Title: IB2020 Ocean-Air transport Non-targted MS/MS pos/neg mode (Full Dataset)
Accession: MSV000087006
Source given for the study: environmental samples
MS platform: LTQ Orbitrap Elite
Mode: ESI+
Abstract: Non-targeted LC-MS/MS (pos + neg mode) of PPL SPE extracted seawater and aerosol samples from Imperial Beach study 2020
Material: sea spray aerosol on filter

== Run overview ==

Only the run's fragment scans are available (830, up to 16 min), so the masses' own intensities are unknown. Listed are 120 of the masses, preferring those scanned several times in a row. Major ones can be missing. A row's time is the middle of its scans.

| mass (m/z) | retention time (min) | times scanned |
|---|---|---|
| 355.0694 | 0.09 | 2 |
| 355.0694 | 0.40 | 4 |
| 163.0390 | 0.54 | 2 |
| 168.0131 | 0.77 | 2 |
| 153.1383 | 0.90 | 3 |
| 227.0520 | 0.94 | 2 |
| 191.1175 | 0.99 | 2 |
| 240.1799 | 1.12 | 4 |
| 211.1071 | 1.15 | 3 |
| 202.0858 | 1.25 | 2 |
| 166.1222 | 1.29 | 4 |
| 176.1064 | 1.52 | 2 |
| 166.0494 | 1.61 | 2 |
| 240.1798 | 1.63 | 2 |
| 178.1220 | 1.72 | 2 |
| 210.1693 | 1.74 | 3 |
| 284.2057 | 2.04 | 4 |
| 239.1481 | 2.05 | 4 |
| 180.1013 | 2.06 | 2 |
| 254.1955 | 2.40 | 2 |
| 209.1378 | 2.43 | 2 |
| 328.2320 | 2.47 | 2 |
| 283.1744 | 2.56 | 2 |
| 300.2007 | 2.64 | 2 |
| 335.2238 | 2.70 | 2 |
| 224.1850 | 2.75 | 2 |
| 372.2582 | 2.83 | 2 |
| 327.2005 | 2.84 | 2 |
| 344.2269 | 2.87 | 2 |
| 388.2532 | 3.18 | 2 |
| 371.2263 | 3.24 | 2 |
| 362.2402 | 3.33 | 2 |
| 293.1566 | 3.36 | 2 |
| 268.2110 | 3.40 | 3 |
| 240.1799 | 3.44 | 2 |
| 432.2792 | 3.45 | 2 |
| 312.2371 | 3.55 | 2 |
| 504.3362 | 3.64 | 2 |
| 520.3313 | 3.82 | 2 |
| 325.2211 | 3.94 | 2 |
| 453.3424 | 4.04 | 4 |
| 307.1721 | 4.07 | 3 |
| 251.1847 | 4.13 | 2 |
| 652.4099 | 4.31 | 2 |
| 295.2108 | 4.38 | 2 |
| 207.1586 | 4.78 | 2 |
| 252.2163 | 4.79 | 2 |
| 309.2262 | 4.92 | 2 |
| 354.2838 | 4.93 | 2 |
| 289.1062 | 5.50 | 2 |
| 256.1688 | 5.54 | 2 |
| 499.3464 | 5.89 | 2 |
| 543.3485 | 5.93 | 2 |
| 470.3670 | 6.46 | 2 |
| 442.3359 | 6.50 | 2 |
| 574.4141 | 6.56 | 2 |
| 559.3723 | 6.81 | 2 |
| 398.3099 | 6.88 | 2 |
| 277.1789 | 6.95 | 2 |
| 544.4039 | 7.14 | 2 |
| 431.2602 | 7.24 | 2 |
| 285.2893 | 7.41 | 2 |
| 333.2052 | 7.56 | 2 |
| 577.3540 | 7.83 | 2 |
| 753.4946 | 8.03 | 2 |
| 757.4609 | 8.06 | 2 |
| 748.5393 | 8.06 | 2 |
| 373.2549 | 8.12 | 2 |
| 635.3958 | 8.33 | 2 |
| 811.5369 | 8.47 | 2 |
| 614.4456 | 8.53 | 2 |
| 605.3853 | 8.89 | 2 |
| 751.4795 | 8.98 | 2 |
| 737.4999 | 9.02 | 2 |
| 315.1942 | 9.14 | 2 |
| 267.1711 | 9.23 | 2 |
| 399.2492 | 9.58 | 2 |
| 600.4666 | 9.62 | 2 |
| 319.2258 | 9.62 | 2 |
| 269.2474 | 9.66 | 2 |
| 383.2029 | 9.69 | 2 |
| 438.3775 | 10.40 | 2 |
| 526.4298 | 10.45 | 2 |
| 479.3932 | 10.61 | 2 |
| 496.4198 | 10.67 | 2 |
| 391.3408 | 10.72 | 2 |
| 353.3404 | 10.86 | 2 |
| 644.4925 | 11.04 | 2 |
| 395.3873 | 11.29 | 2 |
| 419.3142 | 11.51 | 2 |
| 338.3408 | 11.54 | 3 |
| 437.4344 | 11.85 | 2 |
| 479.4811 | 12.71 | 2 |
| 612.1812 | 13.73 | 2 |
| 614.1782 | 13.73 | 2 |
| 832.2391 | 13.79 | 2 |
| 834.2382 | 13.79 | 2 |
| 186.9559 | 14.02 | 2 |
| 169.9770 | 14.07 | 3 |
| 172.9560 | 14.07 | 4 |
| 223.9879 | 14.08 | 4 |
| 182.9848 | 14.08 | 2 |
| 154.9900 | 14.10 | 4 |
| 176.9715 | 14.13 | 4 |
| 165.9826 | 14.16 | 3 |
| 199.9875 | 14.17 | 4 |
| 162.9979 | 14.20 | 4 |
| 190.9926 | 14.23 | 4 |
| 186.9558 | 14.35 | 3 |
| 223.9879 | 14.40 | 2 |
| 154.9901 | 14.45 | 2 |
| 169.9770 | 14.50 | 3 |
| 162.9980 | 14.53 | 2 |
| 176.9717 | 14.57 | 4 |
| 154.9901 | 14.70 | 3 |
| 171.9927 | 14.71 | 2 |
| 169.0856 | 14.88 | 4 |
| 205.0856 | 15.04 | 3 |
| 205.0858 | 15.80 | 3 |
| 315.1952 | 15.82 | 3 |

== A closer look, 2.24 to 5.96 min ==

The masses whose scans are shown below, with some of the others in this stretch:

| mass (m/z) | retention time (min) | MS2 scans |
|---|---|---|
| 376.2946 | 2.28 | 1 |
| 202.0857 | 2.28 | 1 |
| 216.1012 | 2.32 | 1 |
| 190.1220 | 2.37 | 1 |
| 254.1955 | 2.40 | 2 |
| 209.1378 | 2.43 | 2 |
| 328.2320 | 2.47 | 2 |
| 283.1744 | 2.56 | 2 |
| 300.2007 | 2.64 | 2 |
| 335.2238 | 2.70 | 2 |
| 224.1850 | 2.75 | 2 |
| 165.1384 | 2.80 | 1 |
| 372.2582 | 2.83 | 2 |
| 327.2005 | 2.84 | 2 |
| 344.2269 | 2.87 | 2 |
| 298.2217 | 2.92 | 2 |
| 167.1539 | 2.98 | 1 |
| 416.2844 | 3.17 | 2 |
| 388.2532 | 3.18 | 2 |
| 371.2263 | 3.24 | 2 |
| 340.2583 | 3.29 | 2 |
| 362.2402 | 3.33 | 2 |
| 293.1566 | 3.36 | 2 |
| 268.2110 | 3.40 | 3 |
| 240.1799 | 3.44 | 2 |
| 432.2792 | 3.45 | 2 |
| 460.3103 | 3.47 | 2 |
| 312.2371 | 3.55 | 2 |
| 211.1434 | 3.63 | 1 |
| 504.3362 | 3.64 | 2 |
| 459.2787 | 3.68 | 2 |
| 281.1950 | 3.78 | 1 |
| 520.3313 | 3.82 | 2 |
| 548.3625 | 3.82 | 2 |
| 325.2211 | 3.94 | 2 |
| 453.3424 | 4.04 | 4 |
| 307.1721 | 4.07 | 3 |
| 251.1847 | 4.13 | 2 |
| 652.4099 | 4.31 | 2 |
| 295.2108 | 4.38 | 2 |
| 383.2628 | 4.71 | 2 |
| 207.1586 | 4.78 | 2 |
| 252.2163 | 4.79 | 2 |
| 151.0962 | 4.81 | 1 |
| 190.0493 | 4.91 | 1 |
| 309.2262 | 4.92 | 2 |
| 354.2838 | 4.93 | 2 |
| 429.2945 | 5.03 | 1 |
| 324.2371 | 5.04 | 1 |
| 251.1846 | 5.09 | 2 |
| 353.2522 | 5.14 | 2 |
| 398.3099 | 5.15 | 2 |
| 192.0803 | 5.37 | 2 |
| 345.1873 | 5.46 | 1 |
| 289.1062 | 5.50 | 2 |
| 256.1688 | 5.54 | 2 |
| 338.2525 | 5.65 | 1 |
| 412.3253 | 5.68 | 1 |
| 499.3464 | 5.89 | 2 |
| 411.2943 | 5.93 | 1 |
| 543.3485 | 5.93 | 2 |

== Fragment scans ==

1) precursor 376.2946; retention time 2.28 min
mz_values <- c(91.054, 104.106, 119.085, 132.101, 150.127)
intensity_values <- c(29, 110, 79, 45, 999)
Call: Likely formula C22H37N3O2 ([M+H]+, ion C22H38N3O2+). Estimated probability 0.84.
Fragment ions: 150.127 C10H16N+ | 132.101 C6H14NO2+ | 119.085 C9H11+ | 104.106 C5H14NO+

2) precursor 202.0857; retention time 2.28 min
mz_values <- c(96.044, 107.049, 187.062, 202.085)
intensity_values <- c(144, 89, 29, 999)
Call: Best ion formula, uncertain: C12H12NO2+. Estimated probability 0.83.
Ranked candidates for C12H11NO2 [M+H]+: 1-[(4-hydroxyphenyl)methyl]pyrrole-2-carbaldehyde, O=Cc1cccn1Cc1ccc(O)cc1, p=6% | 4-(pyridin-3-yloxymethyl)phenol, Oc1ccc(COc2cccnc2)cc1, p=6% | 1-[(4-hydroxyphenyl)methyl]pyridin-4-one, O=c1ccn(Cc2ccc(O)cc2)cc1, p=3% | other, p=85%
Fragment ions: 202.085 precursor | 187.062 C11H9NO2+• | 107.049 C7H7O+ | 96.044 C5H6NO+

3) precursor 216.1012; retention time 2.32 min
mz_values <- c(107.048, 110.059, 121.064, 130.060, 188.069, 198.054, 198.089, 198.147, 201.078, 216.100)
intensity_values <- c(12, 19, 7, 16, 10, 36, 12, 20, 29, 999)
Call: Ion formula C13H14NO2+; adduct and structure open.

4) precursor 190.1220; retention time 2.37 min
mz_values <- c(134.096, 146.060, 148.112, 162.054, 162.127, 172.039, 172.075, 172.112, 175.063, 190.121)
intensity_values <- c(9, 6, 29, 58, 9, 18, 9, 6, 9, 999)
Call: Ion formula C12H16NO+; adduct and structure open.

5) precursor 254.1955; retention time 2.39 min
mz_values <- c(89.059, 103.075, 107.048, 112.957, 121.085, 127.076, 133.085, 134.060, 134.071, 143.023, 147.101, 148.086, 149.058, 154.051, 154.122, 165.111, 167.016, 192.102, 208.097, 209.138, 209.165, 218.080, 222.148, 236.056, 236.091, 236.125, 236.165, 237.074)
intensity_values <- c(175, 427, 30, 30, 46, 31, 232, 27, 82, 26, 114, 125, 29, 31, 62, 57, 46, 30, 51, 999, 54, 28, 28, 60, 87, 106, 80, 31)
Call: Likely formula C11H24O5 ([M+NH4]+, ion C11H28NO5+). Estimated probability 0.80.
Ranked candidates for C11H24O5 [M+NH4]+: 1-[2-[2-(2-ethoxyethoxy)ethoxy]ethoxy]-2-methoxyethane, CCOCCOCCOCCOCCOC, p=15% | other, p=85%
Fragment ions: 209.138 C9H21O5+ | 165.111 C7H17O4+ | 154.122 C9H16NO+ | 133.085 C6H13O3+ | 121.085 C5H13O3+ | 103.075 C5H11O2+ | 89.059 C4H9O2+

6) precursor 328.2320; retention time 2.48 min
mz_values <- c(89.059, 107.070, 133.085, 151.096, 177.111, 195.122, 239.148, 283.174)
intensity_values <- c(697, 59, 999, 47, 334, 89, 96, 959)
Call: Tentatively CCOCCOCCOCCOCCOCCOCCO (C14H30O7, [M+NH4]+). Estimated probability 0.63. Likely class: Organooxygen compounds.
Ranked candidates for C14H30O7 [M+NH4]+: CCOCCOCCOCCOCCOCCOCCO, p=63% | other, p=37%
Fragment ions: 283.174 C12H27O7+ | 239.148 C10H23O6+ | 195.122 C8H19O5+ | 177.111 C8H17O4+ | 151.096 C6H15O4+ | 133.085 C6H13O3+ | 107.070 C4H11O3+ | 89.059 C4H9O2+

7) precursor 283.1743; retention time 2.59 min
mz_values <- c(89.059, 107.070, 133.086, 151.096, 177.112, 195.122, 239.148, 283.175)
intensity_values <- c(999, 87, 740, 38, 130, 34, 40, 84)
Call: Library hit: Hexaethylene glycol; C12H26O7; [M+H]+; C(COCCOCCOCCOCCO)OCCO. Class: Organic oxygen compounds / Organooxygen compounds.
Fragment ions: 283.175 precursor | 239.148 C10H23O6+ | 195.122 C8H19O5+ (*OCCOCCOCCOCCO) | 177.112 C8H17O4+ (*CCOCCOCCOCCO) | 151.096 C6H15O4+ (*OCCOCCOCCO) | 133.086 C6H13O3+ (*CCOCCOCCO) | 89.059 C4H9O2+ (*CCOCCO)

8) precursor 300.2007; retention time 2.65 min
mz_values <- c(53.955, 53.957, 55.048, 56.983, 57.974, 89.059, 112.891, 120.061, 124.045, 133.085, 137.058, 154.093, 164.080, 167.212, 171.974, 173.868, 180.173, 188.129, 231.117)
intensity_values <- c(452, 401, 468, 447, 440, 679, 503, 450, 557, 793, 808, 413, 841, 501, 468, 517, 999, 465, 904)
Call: Appears at about the same time as scan 7, and the two masses fit one molecule, C12H26O7, as [M+H]+ there and [M+NH4]+ here. So this ion is probably C12H30NO7+.

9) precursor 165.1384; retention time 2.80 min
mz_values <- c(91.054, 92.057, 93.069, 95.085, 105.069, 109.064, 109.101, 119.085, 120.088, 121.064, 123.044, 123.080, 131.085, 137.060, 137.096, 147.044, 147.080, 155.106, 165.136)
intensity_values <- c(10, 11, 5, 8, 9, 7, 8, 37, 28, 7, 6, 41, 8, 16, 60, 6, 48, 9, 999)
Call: By mass alone: 119.085 C9H11+, 109.101 C8H13+, 105.069 C8H9+, 95.085 C7H11+, 93.069 C7H9+, 91.054 C7H7+. Commonly read as 91.054 (benzyl or tropylium), though other structures fit.

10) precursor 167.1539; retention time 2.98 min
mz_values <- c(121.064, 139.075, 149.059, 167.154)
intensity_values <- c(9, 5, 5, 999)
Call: Best ion formula, uncertain: C10H19N2+.

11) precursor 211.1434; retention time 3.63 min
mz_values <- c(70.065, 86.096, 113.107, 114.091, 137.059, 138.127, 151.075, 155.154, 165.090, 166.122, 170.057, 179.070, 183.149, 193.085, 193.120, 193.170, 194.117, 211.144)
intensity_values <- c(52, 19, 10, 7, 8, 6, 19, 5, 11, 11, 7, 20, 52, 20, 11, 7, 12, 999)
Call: [M+H]+ of C11H18N2O2; probably Cyclo(proline-leucine), CC(C)CC1NC(=O)C2CCCN2C1=O or a near isomer. Estimated probability 0.87.
Fragment ions: 211.144 precursor | 194.117 C11H16NO2+ | 183.149 C10H19N2O+ | 166.122 C10H16NO+ | 165.090 C10H13O2+ | 155.154 C9H19N2+ | 151.075 C9H11O2+ | 138.127 C9H16N+ | 137.059 C8H9O2+ | 114.091 C6H12NO+ | 113.107 C6H13N2+ | 86.096 C5H12N+ | 70.065 C4H8N+

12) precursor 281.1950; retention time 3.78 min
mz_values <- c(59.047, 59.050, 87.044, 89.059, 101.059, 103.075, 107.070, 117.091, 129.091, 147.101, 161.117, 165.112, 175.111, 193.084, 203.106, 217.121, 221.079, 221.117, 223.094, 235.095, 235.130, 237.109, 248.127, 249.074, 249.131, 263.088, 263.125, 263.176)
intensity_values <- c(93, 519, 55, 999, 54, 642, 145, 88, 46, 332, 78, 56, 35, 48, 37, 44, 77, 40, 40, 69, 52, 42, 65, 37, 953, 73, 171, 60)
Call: Likely formula C13H28O6 ([M+H]+, ion C13H29O6+). Estimated probability 0.89.
Ranked candidates for C13H28O6 [M+H]+: COCCOCCCOCCOCCOCCOC (in silico), p=11% | other, p=89%
Fragment ions: 165.112 C7H17O4+ | 161.117 C8H17O3+ | 147.101 C7H15O3+ | 129.091 C7H13O2+ | 117.091 C6H13O2+ | 107.070 C4H11O3+ | 103.075 C5H11O2+ | 101.059 C5H9O2+ | 89.059 C4H9O2+ | 87.044 C4H7O2+ | 59.050 C3H7O+

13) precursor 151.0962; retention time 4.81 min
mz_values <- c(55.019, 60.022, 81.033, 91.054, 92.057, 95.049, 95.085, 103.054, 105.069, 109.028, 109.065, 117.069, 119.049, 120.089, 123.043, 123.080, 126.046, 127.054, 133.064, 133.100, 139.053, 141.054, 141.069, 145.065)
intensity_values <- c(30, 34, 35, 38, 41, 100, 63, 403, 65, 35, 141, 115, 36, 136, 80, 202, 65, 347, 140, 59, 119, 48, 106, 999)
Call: Ion formula C6H15O4+; adduct and structure open. This scan alone may not settle the call.

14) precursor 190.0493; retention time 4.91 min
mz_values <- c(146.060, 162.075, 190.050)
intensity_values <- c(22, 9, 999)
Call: Likely formula C10H7NO3 ([M+H]+, ion C10H8NO3+). This scan alone may not settle the call. Estimated probability 0.89.
Ranked candidates for C10H7NO3 [M+H]+: Kynurenic acid, O=C(O)c1cc(=O)c2ccccc2[nH]1, p=10% | O=C(O)c1ccc(O)c2ncccc12, p=4% | other, p=86%
Fragment ions: 190.050 precursor | 146.060 C9H8NO+

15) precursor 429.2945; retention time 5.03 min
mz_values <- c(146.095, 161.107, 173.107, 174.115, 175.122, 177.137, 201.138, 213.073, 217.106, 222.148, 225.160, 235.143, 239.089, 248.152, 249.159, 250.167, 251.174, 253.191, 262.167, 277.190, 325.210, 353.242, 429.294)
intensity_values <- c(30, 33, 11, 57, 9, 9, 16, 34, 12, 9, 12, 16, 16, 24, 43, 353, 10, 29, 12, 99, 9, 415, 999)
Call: Best ion formula, uncertain: C22H41N2O6+. Estimated probability 0.56.
Fragment ions: 429.294 precursor | 353.242 C19H33N2O4+ | 253.191 C14H25N2O2+ | 250.167 C14H22N2O2+• | 174.115 C11H14N2+• | 161.107 C10H13N2+ | 146.095 C10H12N+

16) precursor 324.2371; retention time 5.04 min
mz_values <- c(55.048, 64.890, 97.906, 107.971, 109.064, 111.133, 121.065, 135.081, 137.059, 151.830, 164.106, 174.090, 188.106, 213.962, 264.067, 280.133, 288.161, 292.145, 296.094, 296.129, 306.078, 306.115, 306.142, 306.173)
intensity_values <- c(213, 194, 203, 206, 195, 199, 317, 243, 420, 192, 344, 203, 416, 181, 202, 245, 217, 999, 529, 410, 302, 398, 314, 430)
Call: Best ion formula, uncertain: C15H34NO6+. Another ion of the same compound would help confirm this.

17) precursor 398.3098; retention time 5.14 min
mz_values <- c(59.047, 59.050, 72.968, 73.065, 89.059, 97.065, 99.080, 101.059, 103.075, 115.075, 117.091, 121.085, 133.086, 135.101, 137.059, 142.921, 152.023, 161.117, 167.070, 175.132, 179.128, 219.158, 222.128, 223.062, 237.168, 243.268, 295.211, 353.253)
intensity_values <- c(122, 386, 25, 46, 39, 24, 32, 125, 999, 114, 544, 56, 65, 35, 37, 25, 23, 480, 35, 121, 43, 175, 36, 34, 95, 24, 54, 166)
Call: Likely formula C19H40O7 ([M+NH4]+, ion C19H44NO7+). Estimated probability 0.82. Likely class: Organooxygen compounds.
Fragment ions: 353.253 C17H37O7+ | 295.211 C14H31O6+ | 237.168 C11H25O5+ | 175.132 C9H19O3+ | 161.117 C8H17O3+ | 133.086 C6H13O3+ | 121.085 C5H13O3+ | 117.091 C6H13O2+ | 115.075 C6H11O2+ | 103.075 C5H11O2+ | 101.059 C5H9O2+ | 73.065 C4H9O+ | 59.050 C3H7O+

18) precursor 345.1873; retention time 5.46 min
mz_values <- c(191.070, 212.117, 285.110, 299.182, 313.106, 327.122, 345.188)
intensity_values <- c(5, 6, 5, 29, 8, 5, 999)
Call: Ranked ion formulas (unconfirmed): C21H29O2S+ 0.10. Mass differences fit CH2O2 to 299.182.

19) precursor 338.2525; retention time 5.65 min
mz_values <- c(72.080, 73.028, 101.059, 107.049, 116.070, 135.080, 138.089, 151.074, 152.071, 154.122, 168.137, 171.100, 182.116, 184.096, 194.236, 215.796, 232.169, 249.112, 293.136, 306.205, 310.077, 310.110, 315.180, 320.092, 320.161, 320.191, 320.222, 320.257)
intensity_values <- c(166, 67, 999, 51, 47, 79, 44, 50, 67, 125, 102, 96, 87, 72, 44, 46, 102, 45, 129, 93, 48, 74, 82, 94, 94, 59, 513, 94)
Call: Best ion formula, uncertain: C16H36NO6+. Another ion of the same compound would help confirm this. Estimated probability 0.71.
Fragment ions: 184.096 C9H14NO3+ | 182.116 C10H16NO2+ | 171.100 C9H15O3+ | 168.137 C10H18NO+ | 154.122 C9H16NO+ | 152.071 C8H10NO2+ | 151.074 C9H11O2+ | 135.080 C9H11O+ | 116.070 C5H10NO2+ | 107.049 C7H7O+ | 101.059 C5H9O2+ | 73.028 C3H5O2+ | 72.080 C4H10N+

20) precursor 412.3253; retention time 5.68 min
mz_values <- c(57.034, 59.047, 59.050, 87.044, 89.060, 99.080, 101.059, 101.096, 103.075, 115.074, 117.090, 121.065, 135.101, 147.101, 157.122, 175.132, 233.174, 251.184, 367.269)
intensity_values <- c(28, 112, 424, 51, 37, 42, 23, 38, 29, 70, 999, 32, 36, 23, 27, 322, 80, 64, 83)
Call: Likely formula C20H42O7 ([M+NH4]+, ion C20H46NO7+). Estimated probability 0.86. Likely class: Organooxygen compounds.
Ranked candidates for C20H42O7 [M+NH4]+: CCOC(C)COC(C)COC(C)COC(C)COC(C)COC(C)CO, p=34% | CCOCC(C)OCC(C)OCC(C)OCC(C)OCC(C)OCC(C)O, p=25% | other, p=41%
Fragment ions: 367.269 C18H39O7+ | 251.184 C12H27O5+ | 175.132 C9H19O3+ | 117.090 C6H13O2+ | 115.074 C6H11O2+ | 99.080 C6H11O+ | 87.044 C4H7O2+ | 59.050 C3H7O+

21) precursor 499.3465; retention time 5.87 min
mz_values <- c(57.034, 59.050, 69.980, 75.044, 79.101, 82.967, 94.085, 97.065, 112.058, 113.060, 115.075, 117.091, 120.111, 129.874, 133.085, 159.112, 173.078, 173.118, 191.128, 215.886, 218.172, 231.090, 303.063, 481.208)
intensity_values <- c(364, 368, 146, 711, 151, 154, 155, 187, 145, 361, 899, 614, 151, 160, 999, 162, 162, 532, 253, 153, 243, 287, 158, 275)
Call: Best ion formula, uncertain: C24H51O10+. This scan alone may not settle the call. Estimated probability 0.81.
Fragment ions: 133.085 C6H13O3+ | 117.091 C6H13O2+ | 115.075 C6H11O2+ | 113.060 C6H9O2+ | 97.065 C6H9O+ | 75.044 C3H7O2+ | 59.050 C3H7O+

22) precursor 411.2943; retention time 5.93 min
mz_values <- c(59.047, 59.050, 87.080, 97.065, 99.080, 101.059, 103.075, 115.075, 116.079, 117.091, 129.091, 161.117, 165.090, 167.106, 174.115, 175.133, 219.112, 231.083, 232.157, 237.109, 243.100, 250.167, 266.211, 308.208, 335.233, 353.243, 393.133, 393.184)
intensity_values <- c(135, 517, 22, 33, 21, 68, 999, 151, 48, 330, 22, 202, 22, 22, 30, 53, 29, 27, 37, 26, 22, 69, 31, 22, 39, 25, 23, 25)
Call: Likely formula C20H42O8 ([M+H]+, ion C20H43O8+). Estimated probability 0.88.
Fragment ions: 175.133 C9H19O3+ | 161.117 C8H17O3+ | 117.091 C6H13O2+ | 115.075 C6H11O2+ | 103.075 C5H11O2+ | 101.059 C5H9O2+ | 59.050 C3H7O+

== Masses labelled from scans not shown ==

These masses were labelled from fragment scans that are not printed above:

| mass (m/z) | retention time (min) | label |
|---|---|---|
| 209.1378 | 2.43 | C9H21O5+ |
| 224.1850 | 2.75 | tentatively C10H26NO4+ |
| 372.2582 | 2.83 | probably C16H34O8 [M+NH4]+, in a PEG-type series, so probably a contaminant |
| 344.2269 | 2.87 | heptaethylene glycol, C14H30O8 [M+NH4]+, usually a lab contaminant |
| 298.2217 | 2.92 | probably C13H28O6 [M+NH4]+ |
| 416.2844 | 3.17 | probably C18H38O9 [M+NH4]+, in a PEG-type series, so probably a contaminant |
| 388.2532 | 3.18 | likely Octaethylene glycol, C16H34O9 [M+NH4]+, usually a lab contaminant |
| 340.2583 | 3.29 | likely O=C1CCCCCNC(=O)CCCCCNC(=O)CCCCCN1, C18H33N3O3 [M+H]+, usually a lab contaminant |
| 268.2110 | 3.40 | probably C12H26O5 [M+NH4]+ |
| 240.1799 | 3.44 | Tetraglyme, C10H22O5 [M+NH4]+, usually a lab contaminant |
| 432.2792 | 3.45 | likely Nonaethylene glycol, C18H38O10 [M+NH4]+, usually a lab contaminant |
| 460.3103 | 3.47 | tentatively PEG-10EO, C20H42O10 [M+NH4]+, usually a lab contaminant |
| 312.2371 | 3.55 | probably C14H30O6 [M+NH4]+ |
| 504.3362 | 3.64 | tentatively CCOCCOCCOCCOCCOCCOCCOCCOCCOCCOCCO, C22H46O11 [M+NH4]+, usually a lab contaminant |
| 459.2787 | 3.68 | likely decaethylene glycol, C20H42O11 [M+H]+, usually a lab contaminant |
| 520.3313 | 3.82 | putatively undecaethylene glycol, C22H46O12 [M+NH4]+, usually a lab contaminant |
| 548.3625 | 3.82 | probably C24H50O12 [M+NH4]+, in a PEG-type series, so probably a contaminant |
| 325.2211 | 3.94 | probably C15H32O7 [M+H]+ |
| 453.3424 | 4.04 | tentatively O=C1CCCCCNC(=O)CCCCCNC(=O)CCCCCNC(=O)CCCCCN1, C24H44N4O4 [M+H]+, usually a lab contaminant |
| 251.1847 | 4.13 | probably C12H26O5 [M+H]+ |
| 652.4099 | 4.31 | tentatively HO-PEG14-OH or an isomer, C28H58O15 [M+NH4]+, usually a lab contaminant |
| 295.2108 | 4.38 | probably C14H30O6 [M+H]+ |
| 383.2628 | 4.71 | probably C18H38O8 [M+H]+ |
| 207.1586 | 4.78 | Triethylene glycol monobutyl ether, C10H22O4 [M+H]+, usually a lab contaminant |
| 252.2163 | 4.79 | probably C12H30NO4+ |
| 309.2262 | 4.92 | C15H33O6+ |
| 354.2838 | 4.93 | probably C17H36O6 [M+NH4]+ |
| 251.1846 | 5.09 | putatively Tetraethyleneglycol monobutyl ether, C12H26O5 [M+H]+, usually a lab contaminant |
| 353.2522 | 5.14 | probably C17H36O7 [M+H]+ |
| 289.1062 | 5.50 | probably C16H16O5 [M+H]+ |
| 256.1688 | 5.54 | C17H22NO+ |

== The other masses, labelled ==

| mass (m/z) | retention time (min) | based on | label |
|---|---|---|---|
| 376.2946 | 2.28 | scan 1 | probably C22H37N3O2 [M+H]+ |
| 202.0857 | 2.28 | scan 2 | tentatively C12H12NO2+ |
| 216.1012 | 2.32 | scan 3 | probably C13H14NO2+ |
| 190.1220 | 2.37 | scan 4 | probably C12H16NO+ |
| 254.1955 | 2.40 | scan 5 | probably C11H24O5 [M+NH4]+ |
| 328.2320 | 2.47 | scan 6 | tentatively CCOCCOCCOCCOCCOCCOCCO, C14H30O7 [M+NH4]+, usually a lab contaminant |
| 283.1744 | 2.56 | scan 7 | putatively Hexaethylene glycol, C12H26O7 [M+H]+, usually a lab contaminant |
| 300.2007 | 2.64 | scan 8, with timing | probably [M+NH4]+ of the molecule that gives 283.1744 (putatively Hexaethylene glycol), usually a lab contaminant |
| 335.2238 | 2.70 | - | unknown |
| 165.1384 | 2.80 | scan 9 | unknown |
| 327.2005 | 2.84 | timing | probably [M+H]+ of the molecule that gives 344.2269 (heptaethylene glycol), usually a lab contaminant |
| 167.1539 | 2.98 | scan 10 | tentatively C10H19N2+ |
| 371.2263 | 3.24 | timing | probably [M+H]+ of the molecule that gives 388.2532 (likely Octaethylene glycol), usually a lab contaminant |
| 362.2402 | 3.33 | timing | probably [M+Na]+ of the molecule that gives 340.2583 (likely O=C1CCCCCNC(=O)CCCCCNC(=O)CCCCCN1), usually a lab contaminant |
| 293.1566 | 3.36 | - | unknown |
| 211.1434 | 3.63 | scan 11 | likely Cyclo(proline-leucine) or an isomer, C11H18N2O2 [M+H]+ |
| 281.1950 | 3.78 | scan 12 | probably C13H28O6 [M+H]+ |
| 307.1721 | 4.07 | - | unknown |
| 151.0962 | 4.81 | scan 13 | probably C6H15O4+ |
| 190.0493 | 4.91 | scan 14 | probably C10H7NO3 [M+H]+ |
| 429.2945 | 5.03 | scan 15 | tentatively C22H41N2O6+ |
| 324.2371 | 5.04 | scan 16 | tentatively C15H34NO6+ |
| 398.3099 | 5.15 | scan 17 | probably C19H40O7 [M+NH4]+ |
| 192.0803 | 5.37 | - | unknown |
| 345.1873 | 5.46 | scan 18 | unknown |
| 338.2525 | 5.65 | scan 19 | tentatively C16H36NO6+ |
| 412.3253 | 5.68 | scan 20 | probably C20H42O7 [M+NH4]+ |
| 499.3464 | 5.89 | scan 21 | tentatively C24H51O10+ |
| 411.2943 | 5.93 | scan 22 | probably C20H42O8 [M+H]+ |
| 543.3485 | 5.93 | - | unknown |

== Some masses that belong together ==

- At 2.56 min, 2 masses probably come from one molecule, putatively Hexaethylene glycol (C12H26O7), usually a lab contaminant: 283.1744 [M+H]+ and 300.2007 [M+NH4]+.
- At 2.87 min, 2 masses probably come from one molecule, heptaethylene glycol (C14H30O8), usually a lab contaminant: 344.2269 [M+NH4]+ and 327.2005 [M+H]+.
- At 3.18 min, 2 masses probably come from one molecule, likely Octaethylene glycol (C16H34O9), usually a lab contaminant: 388.2532 [M+NH4]+ and 371.2263 [M+H]+.
- At 3.29 min, 2 masses probably come from one molecule, likely O=C1CCCCCNC(=O)CCCCCNC(=O)CCCCCN1 (C18H33N3O3), usually a lab contaminant: 340.2583 [M+H]+ and 362.2402 [M+Na]+.